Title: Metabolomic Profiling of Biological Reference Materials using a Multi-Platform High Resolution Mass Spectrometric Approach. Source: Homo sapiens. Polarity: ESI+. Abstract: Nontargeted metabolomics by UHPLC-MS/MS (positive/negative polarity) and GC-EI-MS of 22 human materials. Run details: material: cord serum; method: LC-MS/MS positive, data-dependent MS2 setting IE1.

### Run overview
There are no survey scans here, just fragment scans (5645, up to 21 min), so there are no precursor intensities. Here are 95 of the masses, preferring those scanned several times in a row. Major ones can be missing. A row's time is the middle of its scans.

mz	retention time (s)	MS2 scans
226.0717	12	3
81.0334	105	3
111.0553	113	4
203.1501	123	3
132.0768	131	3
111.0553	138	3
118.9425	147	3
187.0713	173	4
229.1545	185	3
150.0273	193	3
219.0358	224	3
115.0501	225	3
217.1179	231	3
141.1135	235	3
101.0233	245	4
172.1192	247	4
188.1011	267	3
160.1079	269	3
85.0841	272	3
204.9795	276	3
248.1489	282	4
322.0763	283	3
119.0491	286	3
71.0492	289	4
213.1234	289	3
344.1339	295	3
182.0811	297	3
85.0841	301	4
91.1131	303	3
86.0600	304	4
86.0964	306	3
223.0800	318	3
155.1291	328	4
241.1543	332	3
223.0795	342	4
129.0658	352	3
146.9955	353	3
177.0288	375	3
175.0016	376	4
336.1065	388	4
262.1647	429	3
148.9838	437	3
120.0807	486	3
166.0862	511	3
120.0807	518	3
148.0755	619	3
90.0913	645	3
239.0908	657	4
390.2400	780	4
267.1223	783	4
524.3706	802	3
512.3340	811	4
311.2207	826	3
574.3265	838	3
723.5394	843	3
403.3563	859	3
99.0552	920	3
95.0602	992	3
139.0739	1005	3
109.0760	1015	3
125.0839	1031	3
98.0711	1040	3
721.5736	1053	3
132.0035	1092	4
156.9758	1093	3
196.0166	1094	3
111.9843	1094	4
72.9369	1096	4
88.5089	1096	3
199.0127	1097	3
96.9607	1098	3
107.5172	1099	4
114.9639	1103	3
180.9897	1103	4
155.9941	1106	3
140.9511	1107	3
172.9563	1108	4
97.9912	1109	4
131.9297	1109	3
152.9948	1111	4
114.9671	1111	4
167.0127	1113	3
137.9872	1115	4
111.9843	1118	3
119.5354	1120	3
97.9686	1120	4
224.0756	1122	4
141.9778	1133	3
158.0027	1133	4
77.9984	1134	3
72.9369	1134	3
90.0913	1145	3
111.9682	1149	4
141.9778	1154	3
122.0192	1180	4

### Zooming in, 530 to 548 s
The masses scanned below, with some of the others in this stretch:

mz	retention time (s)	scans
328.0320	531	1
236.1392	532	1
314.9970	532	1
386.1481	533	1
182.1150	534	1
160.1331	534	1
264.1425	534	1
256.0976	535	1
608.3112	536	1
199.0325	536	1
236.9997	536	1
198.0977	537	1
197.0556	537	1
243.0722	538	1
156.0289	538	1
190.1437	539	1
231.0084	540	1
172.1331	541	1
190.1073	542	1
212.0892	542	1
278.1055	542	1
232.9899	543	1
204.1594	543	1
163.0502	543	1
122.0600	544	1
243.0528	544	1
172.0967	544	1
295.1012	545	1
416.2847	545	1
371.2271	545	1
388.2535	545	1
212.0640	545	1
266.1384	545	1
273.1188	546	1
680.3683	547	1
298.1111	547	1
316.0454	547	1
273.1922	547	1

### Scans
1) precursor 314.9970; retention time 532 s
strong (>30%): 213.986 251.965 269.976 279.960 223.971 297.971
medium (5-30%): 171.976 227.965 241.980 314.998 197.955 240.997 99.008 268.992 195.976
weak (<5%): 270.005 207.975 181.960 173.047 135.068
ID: Likely formula C11H11BrN2O4 ([M+H]+, ion C11H12BrN2O4+).
Possible structures for C11H11BrN2O4 [M+H]+ (probability): NC(CC(=O)c1ccc(Br)cc1NC=O)C(=O)O (in silico): 0.12 | NC(CC(=O)c1cc(Br)ccc1NC=O)C(=O)O (in silico): 0.03 | something else: 0.85
Peak formulas, by exact mass: 314.998 = C11H12BrN2O4+ precursor | 297.971 = C11H9BrNO4+ | 279.960 = C11H7BrNO3+ | 269.976 = C10H9BrNO3+ | 268.992 = C10H10BrN2O2+ | 251.965 = C10H7BrNO2+ | 241.980 = C9H9BrNO2+ | 240.997 = C9H10BrN2O+ | 227.965 = C8H7BrNO2+ | 223.971 = C9H7BrNO+ | 213.986 = C8H9BrNO+ | 207.975 = C9H7BrN+ | 197.955 = C7H5BrNO+ | 195.976 = C8H7BrN+ | 181.960 = C7H5BrN+ | 171.976 = C6H7BrN+ | 99.008 = C4H3O3+

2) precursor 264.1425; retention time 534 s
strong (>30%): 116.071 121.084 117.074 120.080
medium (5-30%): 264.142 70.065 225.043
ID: Fragments with one fitting formula: 120.080 C8H10N+, 116.071 C5H10NO2+, 70.065 C4H8N+. No formula scored well. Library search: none.

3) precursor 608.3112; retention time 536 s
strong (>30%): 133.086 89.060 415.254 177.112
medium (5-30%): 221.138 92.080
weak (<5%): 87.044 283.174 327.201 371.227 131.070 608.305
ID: Likely formula C24H46O16 ([M+NH4]+, ion C24H50NO16+).
Possible structures for C24H46O16 [M+NH4]+ (probability): O=C(O)C1OC(OCCOCCOCCOCCOCCOCCOCCOCCOCCO)C(O)C(O)C1O (in silico): 0.18 | something else: 0.82
Peak formulas, by exact mass: 415.254 = C18H39O10+ | 327.201 = C14H31O8+ | 283.174 = C12H27O7+ | 221.138 = C10H21O5+ | 177.112 = C8H17O4+ | 133.086 = C6H13O3+ | 89.060 = C4H9O2+ | 87.044 = C4H7O2+

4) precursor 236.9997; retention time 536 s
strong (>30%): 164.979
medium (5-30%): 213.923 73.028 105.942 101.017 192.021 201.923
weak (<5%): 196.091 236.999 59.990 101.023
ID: Ion formula probably C6H9N2O4S2+.
Possible structures for C6H8N2O4S2 [M+H]+ (probability): 2-(1,3-dioxolan-2-yl)-1,3-thiazole-5-sulfonamide, NS(=O)(=O)c1cnc(C2OCCO2)s1: 0.08 | 3-(1,3-thiazol-2-ylsulfamoyl)propanoic acid, O=C(O)CCS(=O)(=O)Nc1nccs1: 0.06 | something else: 0.86
Peak formulas, by exact mass: 236.999 = C6H9N2O4S2+ precursor | 164.979 = C3H5N2O2S2+ | 105.942 = CNOS2+ | 101.017 = C3H5N2S+ | 73.028 = C3H5O2+

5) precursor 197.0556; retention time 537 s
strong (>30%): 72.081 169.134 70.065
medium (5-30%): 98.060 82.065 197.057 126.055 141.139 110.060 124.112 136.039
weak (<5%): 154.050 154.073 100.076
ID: Fragments with one fitting formula: 126.055 C6H8NO2+, 110.060 C6H8NO+, 98.060 C5H8NO+, 82.065 C5H8N+, 70.065 C4H8N+. No formula scored well. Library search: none.

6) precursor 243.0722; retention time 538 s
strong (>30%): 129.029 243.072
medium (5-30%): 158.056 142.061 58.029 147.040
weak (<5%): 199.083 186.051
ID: Likely formula C8H10N4O5 ([M+H]+, ion C8H11N4O5+).
Peak formulas, by exact mass: 243.072 = C8H11N4O5+ precursor | 199.083 = C7H11N4O3+ | 186.051 = C6H8N3O4+ | 158.056 = C5H8N3O3+ | 147.040 = C4H7N2O4+ | 142.061 = C5H8N3O2+ | 129.029 = C4H5N2O3+ | 58.029 = C2H4NO+

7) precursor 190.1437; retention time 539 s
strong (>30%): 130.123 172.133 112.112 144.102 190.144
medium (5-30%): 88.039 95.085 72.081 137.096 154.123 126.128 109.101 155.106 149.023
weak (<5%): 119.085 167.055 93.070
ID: Likely formula C9H19NO3 ([M+H]+, ion C9H20NO3+).
Possible structures for C9H19NO3 [M+H]+ (probability): CCCCCC(O)C(N)CC(=O)O (in silico): 0.19 | CCCCC(O)CC(N)CC(=O)O (in silico): 0.03 | something else: 0.78
Peak formulas, by exact mass: 190.144 = C9H20NO3+ precursor | 172.133 = C9H18NO2+ | 155.106 = C9H15O2+ | 154.123 = C9H16NO+ | 144.102 = C7H14NO2+ | 137.096 = C9H13O+ | 130.123 = C7H16NO+ | 126.128 = C8H16N+ | 119.085 = C9H11+ | 112.112 = C7H14N+ | 109.101 = C8H13+ | 95.085 = C7H11+ | 88.039 = C3H6NO2+ | 72.081 = C4H10N+

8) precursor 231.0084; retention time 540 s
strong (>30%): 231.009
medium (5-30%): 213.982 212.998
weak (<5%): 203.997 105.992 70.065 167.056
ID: Likely formula C9H8Cl2N2O ([M+H]+, ion C9H9Cl2N2O+).
Peak formulas, by exact mass: 231.009 = C9H9Cl2N2O+ precursor | 213.982 = C9H6Cl2NO+ | 212.998 = C9H7Cl2N2+ | 203.997 = C8H8Cl2NO+ | 70.065 = C4H8N+

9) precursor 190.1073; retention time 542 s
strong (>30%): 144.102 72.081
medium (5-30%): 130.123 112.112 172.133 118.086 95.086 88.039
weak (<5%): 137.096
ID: The ion is C8H16NO4+. Likely class: Carboxylic acids and derivatives.
Peak formulas, by exact mass: 144.102 = C7H14NO2+ | 118.086 = C5H12NO2+ | 112.112 = C7H14N+ | 95.086 = C7H11+ | 88.039 = C3H6NO2+ | 72.081 = C4H10N+

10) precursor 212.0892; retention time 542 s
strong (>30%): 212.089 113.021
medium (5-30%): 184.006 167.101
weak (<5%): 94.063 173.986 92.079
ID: Ion formula probably C8H15NNaO4+.
Possible structures for C8H15NO4 [M+Na]+ (probability): 2-(ethoxycarbonylamino)-3-methylbutanoic acid, CCOC(=O)NC(C(=O)O)C(C)C: 0.12 | something else: 0.88
Peak formulas, by exact mass: 212.089 = C8H15NNaO4+ precursor | 113.021 = C3H6NaO3+ | 94.063 = C4H9NNa+

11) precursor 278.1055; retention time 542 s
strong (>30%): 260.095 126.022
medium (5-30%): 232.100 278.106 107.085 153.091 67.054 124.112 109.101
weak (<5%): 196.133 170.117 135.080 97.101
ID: The ion is C11H20NO5S+.
Peak formulas, by exact mass: 278.106 = C11H20NO5S+ precursor | 260.095 = C11H18NO4S+ | 232.100 = C10H18NO3S+ | 196.133 = C11H18NO2+ | 170.117 = C9H16NO2+ | 153.091 = C9H13O2+ | 126.022 = C2H8NO3S+ | 124.112 = C8H14N+ | 109.101 = C8H13+ | 107.085 = C8H11+ | 67.054 = C5H7+

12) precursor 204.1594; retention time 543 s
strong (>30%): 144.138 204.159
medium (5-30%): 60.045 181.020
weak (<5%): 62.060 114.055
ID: Likely formula C10H21NO3 ([M+H]+, ion C10H22NO3+).
Peak formulas, by exact mass: 204.159 = C10H22NO3+ precursor | 144.138 = C8H18NO+ | 60.045 = C2H6NO+

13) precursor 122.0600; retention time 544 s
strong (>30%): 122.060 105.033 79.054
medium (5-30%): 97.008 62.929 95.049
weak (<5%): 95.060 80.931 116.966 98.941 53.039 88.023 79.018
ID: The ion is C7H8NO+.
Peak formulas, by exact mass: 122.060 = C7H8NO+ precursor | 105.033 = C7H5O+ | 95.049 = C6H7O+ | 79.054 = C6H7+

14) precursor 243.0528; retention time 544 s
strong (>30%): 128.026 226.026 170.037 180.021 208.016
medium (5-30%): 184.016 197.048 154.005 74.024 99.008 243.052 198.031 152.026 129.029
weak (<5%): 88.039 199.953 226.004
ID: C10H11ClN2O3, seen as [M+H]+. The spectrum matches 4-Chlorokynurenine, Nc1cc(Cl)ccc1C(=O)CC(N)C(=O)O (MSI level 2).
Peak formulas, by exact mass: 243.052 = C10H12ClN2O3+ precursor | 226.026 = C10H9ClNO3+ | 208.016 = C10H7ClNO2+ | 197.048 = C9H10ClN2O+ | 184.016 = C8H7ClNO2+ | 180.021 = C9H7ClNO+ | 170.037 = C8H9ClNO+ | 154.005 = C7H5ClNO+ | 152.026 = C8H7ClN+ | 128.026 = C6H7ClN+ | 74.024 = C2H4NO2+

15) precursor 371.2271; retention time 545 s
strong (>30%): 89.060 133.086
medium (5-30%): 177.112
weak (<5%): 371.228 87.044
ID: The ion is C16H35O9+.
Peak formulas, by exact mass: 371.228 = C16H35O9+ precursor | 177.112 = C8H17O4+ | 133.086 = C6H13O3+ | 89.060 = C4H9O2+

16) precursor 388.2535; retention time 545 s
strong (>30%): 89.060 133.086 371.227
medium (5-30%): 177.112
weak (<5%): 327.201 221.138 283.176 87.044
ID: Best structure, with high confidence: Octaethylene glycol, OCCOCCOCCOCCOCCOCCOCCOCCO (C16H34O9, [M+NH4]+).
Possible structures for C16H34O9 [M+NH4]+ (probability): Octaethylene glycol, OCCOCCOCCOCCOCCOCCOCCOCCO: 0.91 | something else: 0.09
Peak formulas, by exact mass: 371.227 = C16H35O9+ | 177.112 = C8H17O4+ | 133.086 = C6H13O3+ | 89.060 = C4H9O2+

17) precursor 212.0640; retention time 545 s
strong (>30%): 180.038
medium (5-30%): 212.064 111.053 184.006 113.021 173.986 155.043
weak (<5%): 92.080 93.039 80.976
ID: Likely formula C6H11N3O4 ([M+Na]+, ion C6H11N3NaO4+).
Possible structures for C6H11N3O4 [M+Na]+ (probability): caracemide, CNC(=O)ON(C(C)=O)C(=O)NC: 0.21 | something else: 0.79
Peak formulas, by exact mass: 212.064 = C6H11N3NaO4+ precursor | 180.038 = C5H7N3NaO3+ | 155.043 = C4H8N2NaO3+ | 113.021 = C3H6NaO3+ | 111.053 = C3H8N2NaO+

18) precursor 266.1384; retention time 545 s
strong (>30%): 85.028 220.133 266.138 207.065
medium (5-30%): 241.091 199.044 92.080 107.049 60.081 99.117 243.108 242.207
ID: The ion is C14H20NO4+.
Peak formulas, by exact mass: 266.138 = C14H20NO4+ precursor | 220.133 = C13H18NO2+ | 207.065 = C11H11O4+ | 107.049 = C7H7O+ | 99.117 = C7H15+ | 85.028 = C4H5O2+ | 60.081 = C3H10N+

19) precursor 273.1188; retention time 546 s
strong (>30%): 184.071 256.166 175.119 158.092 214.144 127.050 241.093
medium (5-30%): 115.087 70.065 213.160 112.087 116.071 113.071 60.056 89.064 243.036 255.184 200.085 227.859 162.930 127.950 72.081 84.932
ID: Mass differences fit CH4O to 241.093. Fragments with one fitting formula: 158.092 C6H12N3O2+, 127.050 C5H7N2O2+, 116.071 C5H10NO2+, 115.087 C5H11N2O+, 113.071 C5H9N2O+, 112.087 C5H10N3+, 72.081 C4H10N+, 70.065 C4H8N+. No formula scored well. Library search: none.

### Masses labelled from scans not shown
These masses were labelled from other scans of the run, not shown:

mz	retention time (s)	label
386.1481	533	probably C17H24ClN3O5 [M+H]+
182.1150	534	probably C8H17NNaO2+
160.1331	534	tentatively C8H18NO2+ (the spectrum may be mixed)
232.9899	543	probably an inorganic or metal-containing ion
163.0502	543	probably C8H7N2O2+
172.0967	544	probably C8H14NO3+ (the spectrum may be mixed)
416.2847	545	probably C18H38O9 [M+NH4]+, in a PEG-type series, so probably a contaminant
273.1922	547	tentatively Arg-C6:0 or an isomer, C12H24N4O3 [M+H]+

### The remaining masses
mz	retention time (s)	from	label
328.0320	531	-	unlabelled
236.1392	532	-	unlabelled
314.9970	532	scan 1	probably C11H11BrN2O4 [M+H]+
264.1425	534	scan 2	unlabelled
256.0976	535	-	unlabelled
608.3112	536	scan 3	probably C24H46O16 [M+NH4]+
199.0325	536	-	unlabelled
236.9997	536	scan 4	tentatively C6H9N2O4S2+
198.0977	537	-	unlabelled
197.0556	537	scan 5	unlabelled
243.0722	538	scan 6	probably C8H10N4O5 [M+H]+
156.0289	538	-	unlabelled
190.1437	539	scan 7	probably C9H19NO3 [M+H]+
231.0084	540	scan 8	probably C9H8Cl2N2O [M+H]+
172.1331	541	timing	probably [M+H-H2O]+ of the molecule that gives 190.1437 (C9H19NO3)
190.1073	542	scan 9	C8H16NO4+
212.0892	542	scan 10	tentatively C8H15NNaO4+
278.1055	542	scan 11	C11H20NO5S+
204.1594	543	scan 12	probably C10H21NO3 [M+H]+
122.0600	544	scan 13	C7H8NO+
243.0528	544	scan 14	putatively 4-Chlorokynurenine, C10H11ClN2O3 [M+H]+
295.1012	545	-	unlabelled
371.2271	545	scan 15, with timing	probably [M+H]+ of the molecule that gives 388.2535 (Octaethylene glycol), usually a lab contaminant
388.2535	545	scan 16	Octaethylene glycol, C16H34O9 [M+NH4]+, usually a lab contaminant
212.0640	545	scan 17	probably C6H11N3O4 [M+Na]+
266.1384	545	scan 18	C14H20NO4+
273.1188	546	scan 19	unlabelled
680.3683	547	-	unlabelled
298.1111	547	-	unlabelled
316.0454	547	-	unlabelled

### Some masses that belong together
- At 539 s, 2 masses probably come from one molecule, C9H19NO3: 190.1437 [M+H]+ and 172.1331 [M+H-H2O]+.
- At 545 s, 2 masses probably come from one molecule, Octaethylene glycol (C16H34O9), usually a lab contaminant: 388.2535 [M+NH4]+ and 371.2271 [M+H]+.